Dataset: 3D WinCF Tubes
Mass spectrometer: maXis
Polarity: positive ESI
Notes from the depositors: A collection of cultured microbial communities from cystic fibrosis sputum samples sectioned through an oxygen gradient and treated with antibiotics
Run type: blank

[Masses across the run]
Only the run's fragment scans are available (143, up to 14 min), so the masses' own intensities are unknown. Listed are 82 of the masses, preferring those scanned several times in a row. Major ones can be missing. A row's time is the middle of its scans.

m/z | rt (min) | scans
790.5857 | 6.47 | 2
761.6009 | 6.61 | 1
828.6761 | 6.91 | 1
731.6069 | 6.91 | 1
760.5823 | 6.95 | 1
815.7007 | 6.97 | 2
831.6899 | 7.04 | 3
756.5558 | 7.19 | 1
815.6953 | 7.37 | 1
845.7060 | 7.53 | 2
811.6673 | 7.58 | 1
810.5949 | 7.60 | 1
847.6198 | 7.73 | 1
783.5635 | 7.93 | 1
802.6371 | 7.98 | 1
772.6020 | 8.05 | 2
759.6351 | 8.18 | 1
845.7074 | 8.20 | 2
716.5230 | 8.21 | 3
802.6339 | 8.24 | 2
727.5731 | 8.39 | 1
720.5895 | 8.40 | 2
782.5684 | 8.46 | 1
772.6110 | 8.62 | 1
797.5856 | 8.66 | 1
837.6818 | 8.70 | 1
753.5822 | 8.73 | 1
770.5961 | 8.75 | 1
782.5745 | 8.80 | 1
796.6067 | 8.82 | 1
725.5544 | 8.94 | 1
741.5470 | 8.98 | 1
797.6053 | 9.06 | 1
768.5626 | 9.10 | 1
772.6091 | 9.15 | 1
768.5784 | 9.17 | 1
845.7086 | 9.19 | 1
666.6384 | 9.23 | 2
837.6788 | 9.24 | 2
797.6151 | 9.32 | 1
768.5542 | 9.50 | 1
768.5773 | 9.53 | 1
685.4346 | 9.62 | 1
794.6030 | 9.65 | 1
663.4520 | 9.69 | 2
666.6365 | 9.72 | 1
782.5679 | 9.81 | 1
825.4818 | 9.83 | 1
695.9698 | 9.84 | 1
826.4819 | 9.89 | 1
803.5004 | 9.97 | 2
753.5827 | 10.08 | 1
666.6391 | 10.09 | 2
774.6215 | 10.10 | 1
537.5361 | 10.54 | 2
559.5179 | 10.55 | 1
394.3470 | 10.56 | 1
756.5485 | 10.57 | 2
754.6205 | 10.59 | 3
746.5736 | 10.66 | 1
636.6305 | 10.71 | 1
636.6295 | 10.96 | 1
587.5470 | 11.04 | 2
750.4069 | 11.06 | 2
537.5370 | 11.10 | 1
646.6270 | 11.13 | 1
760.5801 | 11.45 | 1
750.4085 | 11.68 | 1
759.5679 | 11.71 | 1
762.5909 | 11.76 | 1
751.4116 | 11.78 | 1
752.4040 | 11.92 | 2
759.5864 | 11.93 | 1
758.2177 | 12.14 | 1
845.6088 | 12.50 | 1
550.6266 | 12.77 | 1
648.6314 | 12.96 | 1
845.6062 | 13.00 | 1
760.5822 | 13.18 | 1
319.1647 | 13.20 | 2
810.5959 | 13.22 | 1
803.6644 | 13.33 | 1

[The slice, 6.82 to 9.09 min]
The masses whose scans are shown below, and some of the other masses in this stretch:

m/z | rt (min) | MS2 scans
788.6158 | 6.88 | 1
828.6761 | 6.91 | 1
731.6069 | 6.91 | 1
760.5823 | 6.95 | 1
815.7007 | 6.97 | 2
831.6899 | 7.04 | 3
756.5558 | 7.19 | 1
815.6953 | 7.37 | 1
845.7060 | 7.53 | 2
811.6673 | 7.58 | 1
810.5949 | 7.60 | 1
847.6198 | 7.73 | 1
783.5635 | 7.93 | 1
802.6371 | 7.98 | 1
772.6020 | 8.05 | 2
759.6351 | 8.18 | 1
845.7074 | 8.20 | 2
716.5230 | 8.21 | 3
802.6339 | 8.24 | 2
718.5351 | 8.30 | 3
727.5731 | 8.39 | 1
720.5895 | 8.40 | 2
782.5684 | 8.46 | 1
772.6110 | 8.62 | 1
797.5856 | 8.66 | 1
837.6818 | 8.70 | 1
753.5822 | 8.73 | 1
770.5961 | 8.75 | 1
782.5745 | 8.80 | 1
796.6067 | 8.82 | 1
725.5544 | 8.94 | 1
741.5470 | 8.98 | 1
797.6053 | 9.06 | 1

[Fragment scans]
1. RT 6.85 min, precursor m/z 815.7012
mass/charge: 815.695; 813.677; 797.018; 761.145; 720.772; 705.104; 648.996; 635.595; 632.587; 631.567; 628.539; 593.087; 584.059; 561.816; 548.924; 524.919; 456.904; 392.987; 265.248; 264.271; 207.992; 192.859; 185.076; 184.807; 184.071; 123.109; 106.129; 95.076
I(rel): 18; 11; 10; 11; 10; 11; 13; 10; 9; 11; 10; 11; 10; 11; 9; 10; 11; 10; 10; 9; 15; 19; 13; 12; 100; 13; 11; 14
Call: Level 3: SM 42:1;O2 | C47H95N2O6P | [M+H]+. Only the total of carbons and double bonds is known.
Fragment ions: 628.539 C37H75NO4P+ | 815.695 C47H96N2O6P+ (precursor)

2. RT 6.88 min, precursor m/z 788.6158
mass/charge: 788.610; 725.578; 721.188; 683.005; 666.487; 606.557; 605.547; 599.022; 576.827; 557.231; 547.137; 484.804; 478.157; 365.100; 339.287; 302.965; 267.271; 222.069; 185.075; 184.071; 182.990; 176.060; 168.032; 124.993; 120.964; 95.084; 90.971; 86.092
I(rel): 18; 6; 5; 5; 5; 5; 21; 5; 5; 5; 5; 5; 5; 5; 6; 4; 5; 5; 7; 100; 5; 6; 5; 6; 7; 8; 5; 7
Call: Fragments are those of a phosphatidylcholine. Mass fits PC 36:1, C44H86NO8P, as [M+H]+.
Fragment ions: 95.084 C7H11+ | 339.287 C21H39O3+ | 605.547 C39H73O4+ | 788.610 C44H87NO8P+ (precursor)

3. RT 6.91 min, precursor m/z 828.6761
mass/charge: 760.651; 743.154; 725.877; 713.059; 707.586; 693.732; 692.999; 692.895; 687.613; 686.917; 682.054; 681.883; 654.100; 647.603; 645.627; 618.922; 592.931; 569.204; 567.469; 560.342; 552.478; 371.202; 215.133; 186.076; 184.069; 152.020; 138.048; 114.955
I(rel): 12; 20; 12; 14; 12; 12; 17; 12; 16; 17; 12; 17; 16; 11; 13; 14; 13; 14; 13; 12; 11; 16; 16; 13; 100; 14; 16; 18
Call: Best ion formula, uncertain: C48H95NO7P+. A better scan would help confirm this. Some main peaks are unassigned, so the spectrum may be mixed.

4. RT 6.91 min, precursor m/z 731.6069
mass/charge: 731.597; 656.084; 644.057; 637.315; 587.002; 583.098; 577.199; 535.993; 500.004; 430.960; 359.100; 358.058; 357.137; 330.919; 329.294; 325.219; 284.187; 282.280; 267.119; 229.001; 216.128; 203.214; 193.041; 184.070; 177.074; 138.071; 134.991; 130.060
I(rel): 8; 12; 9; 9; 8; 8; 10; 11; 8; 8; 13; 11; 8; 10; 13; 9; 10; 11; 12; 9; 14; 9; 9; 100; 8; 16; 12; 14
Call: Best ion formula, uncertain: C41H84N2O6P+.

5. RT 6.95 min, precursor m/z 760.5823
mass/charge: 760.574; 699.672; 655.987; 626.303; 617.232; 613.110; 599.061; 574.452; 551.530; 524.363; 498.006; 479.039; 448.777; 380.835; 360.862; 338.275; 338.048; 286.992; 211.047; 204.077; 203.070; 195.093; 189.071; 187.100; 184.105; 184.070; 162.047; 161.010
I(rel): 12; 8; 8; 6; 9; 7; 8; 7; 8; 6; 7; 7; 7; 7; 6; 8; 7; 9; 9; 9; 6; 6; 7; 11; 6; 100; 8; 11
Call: Best ion formula, uncertain: C42H83NO8P+.

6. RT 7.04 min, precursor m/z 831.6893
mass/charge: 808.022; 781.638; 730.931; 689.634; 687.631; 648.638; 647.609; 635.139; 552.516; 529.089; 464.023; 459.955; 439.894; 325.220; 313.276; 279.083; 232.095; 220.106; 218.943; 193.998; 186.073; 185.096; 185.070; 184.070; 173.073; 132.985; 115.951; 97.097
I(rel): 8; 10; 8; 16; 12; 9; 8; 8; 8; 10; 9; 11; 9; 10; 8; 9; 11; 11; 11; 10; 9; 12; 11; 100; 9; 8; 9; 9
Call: Best ion formula, uncertain: C47H96N2O7P+. A better scan would help confirm this.

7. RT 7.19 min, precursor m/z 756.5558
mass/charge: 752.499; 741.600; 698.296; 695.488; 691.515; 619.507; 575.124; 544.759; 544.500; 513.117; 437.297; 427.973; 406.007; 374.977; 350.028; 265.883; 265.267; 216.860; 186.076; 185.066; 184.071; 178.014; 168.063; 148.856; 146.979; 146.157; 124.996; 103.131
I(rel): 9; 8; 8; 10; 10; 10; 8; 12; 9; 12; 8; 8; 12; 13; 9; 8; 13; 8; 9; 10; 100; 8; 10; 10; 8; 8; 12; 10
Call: Probably PC 34:3, C42H78NO8P, as [M+H]+. Estimated probability 0.74.
Fragment ions: 619.507 C35H72O6P+

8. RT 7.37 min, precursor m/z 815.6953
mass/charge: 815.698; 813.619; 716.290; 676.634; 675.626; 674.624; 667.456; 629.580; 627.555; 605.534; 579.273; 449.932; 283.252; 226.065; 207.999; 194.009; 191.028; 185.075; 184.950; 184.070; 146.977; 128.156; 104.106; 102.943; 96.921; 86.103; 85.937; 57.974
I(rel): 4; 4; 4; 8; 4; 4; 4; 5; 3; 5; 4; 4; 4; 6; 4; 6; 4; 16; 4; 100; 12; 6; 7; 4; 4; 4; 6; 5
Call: Best ion formula, uncertain: C47H96N2O6P+.

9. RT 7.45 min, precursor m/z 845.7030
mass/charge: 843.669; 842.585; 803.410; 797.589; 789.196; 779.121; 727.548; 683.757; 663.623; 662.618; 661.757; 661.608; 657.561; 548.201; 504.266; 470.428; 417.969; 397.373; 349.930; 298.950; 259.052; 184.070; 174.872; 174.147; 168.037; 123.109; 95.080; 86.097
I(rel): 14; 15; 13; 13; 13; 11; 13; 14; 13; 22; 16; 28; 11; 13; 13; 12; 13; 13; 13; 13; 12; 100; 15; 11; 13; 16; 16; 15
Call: Best ion formula, uncertain: C48H98N2O7P+. A better scan would help confirm this.

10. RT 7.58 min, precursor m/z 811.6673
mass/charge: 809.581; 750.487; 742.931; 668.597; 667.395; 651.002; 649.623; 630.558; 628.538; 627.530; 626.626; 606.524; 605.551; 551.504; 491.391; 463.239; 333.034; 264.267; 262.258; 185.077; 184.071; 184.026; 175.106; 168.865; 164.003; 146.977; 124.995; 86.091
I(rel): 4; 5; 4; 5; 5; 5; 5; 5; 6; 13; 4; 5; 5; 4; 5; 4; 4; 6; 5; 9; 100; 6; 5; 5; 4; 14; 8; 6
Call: Probably SM 42:3;O2, C47H91N2O6P, as [M+H]+. Estimated probability 0.79.
Fragment ions: 175.106 C7H15N2O3+ | 264.267 C18H34N+ | 606.524 C34H73NO5P+ | 626.626 C43H80NO+ | 628.538 C37H75NO4P+ | 668.597 C44H78NO3+

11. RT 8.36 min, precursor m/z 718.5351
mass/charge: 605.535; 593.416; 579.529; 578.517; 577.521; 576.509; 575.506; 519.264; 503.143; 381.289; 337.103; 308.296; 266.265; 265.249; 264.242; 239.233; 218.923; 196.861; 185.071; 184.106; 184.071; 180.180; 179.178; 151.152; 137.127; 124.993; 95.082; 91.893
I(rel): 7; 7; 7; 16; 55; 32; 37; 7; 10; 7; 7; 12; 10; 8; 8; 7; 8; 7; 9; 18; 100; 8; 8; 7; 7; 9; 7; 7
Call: Composition C39H77NO8P+; not identified further. Estimated probability 0.97. Likely class: Glycerophospholipids.
Fragment ions: 179.178 C13H23+ | 308.296 C20H38NO+ | 575.506 C37H67O4+ | 576.509 C33H71NO4P+ | 577.521 C37H69O4+ | 593.416 C31H62O8P+

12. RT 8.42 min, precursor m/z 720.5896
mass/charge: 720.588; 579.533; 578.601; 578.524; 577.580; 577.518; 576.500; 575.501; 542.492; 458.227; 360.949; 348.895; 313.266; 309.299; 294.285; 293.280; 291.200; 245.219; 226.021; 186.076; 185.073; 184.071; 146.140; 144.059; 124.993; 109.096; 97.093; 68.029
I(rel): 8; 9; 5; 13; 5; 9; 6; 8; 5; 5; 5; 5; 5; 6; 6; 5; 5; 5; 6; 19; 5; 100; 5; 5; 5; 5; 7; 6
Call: Lipid: PC O-32:0 (C40H82NO7P, [M+H]+).
Fragment ions: 575.501 C37H67O4+ | 577.518 C37H69O4+ | 578.524 C33H73NO4P+ | 579.533 C37H71O4+ | 720.588 C40H83NO7P+ (precursor)

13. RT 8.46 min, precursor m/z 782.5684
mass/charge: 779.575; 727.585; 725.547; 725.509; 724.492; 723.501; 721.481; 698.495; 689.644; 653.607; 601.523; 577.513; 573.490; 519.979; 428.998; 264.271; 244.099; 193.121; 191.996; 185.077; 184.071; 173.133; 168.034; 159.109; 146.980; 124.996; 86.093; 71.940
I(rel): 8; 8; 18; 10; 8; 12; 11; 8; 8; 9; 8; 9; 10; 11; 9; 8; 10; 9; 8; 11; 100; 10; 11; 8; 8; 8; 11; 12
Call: Probably PC 36:4, C44H80NO8P, as [M+H]+. Estimated probability 0.74.
Fragment ions: 173.133 C13H17+ | 193.121 C12H17O2+ | 573.490 C37H65O4+ | 653.607 C41H81O5+ | 724.492 C40H71NO8P+ (C4H10 lost) | 725.509 C41H74O8P+ (C3H7N lost) | 725.547 C42H78O7P+ (C2H3NO lost)

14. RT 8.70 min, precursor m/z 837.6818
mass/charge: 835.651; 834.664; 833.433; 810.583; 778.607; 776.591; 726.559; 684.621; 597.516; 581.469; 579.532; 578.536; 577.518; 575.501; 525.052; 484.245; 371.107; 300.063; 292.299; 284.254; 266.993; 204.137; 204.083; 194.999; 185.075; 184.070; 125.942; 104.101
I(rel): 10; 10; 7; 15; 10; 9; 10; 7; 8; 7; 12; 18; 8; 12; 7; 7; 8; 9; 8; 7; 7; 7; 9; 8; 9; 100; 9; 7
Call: Best ion formula, uncertain: C49H94N2O6P+. A better scan would help confirm this.

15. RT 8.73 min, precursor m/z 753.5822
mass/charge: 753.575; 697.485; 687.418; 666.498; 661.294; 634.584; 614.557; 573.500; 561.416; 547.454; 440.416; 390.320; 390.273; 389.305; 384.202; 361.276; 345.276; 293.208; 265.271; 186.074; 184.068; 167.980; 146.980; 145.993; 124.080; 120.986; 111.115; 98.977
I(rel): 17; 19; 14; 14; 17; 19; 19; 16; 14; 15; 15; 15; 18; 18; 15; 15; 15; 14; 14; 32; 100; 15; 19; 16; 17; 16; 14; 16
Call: Best ion formula, uncertain: C41H83N2NaO6P+. Another ion of the same compound would help confirm this.

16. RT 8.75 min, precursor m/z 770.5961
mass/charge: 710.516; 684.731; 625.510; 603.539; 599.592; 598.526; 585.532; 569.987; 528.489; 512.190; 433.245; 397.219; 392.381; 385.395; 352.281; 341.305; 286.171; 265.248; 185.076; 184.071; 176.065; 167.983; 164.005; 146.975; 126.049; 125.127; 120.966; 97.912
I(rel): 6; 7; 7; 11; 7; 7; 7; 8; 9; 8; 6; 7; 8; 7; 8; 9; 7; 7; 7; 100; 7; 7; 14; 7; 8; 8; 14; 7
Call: Best ion formula, uncertain: C42H86NNaO7P+. Another ion of the same compound would help confirm this. Estimated probability 0.83.
Fragment ions: 265.248 C16H34NaO+ | 341.305 C21H41O3+

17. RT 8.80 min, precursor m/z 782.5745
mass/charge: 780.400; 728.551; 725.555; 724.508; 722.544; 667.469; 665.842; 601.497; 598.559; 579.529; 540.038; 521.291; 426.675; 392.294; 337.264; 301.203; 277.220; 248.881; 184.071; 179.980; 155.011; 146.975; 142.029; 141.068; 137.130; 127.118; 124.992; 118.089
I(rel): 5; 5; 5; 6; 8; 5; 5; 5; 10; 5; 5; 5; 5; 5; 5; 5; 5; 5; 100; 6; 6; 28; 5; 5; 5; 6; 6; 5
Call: Best ion formula, uncertain: C44H81NO8P+. A better scan would help confirm this.

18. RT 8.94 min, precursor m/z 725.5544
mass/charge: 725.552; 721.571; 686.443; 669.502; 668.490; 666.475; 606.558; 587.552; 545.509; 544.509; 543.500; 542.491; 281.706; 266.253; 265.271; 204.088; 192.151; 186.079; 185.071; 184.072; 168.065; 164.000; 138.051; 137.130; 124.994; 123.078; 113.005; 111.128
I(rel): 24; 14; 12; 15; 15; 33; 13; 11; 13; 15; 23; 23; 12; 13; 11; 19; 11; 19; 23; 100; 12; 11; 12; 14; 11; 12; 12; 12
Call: Best ion formula, uncertain: C41H78N2O6P+. A better scan would help confirm this.

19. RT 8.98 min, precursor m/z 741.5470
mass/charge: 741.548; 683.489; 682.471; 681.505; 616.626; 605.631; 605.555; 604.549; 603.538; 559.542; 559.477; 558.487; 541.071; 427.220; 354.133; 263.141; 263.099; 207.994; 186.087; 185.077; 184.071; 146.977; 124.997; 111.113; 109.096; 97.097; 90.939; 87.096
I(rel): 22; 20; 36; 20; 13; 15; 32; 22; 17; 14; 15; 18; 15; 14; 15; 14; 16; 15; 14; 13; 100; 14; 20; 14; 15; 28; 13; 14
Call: Best ion formula, uncertain: C39H79N2NaO7P+. A better scan would help confirm this. Estimated probability 0.72.
Fragment ions: 124.997 C4HN2O3+ | 427.220 C20H37NaO6P+ | 559.477 C33H64N2NaO3+ | 682.471 C36H70NNaO7P+ (C3H9N lost) | 741.548 C39H79N2NaO7P+ (precursor)

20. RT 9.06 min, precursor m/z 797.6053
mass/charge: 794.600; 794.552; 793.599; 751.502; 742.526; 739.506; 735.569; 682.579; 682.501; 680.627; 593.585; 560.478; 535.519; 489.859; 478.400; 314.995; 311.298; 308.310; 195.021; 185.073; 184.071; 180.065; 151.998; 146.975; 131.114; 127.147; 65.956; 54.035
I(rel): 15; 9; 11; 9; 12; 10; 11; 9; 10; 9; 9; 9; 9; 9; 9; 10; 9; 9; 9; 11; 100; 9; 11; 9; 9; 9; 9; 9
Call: Unknown.

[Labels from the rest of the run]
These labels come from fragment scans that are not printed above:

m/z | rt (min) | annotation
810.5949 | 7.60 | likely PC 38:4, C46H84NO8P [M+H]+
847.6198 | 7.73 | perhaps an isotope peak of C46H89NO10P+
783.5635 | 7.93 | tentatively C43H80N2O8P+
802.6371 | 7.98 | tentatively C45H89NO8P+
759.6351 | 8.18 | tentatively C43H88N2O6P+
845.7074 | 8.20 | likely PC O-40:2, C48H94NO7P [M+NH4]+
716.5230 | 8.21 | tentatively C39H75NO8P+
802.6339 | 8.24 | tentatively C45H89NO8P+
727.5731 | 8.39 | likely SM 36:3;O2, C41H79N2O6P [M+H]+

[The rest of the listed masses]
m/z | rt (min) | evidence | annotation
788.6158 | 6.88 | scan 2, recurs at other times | PC 36:1, C44H86NO8P [M+H]+ (perhaps background, or a peak's tail)
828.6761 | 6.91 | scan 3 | tentatively C48H95NO7P+ (the spectrum may be mixed)
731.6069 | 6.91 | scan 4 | tentatively C41H84N2O6P+
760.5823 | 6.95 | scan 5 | tentatively C42H83NO8P+
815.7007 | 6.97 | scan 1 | SM 42:1;O2, C47H95N2O6P [M+H]+
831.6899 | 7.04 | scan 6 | tentatively C47H96N2O7P+
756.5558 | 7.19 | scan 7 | likely PC 34:3, C42H78NO8P [M+H]+
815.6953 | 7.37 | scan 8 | tentatively C47H96N2O6P+
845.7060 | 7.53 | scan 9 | tentatively C48H98N2O7P+
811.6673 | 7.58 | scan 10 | likely SM 42:3;O2, C47H91N2O6P [M+H]+
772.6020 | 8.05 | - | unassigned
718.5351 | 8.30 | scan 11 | C39H77NO8P+
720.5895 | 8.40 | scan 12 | PC O-32:0, C40H82NO7P [M+H]+
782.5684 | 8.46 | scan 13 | likely PC 36:4, C44H80NO8P [M+H]+
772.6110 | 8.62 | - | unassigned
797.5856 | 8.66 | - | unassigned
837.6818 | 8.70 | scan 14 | tentatively C49H94N2O6P+
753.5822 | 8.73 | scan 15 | tentatively C41H83N2NaO6P+
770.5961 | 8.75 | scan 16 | tentatively C42H86NNaO7P+
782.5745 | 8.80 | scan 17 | tentatively C44H81NO8P+
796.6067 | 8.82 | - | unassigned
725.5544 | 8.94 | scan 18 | tentatively C41H78N2O6P+
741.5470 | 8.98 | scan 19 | tentatively C39H79N2NaO7P+
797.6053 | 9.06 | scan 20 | unassigned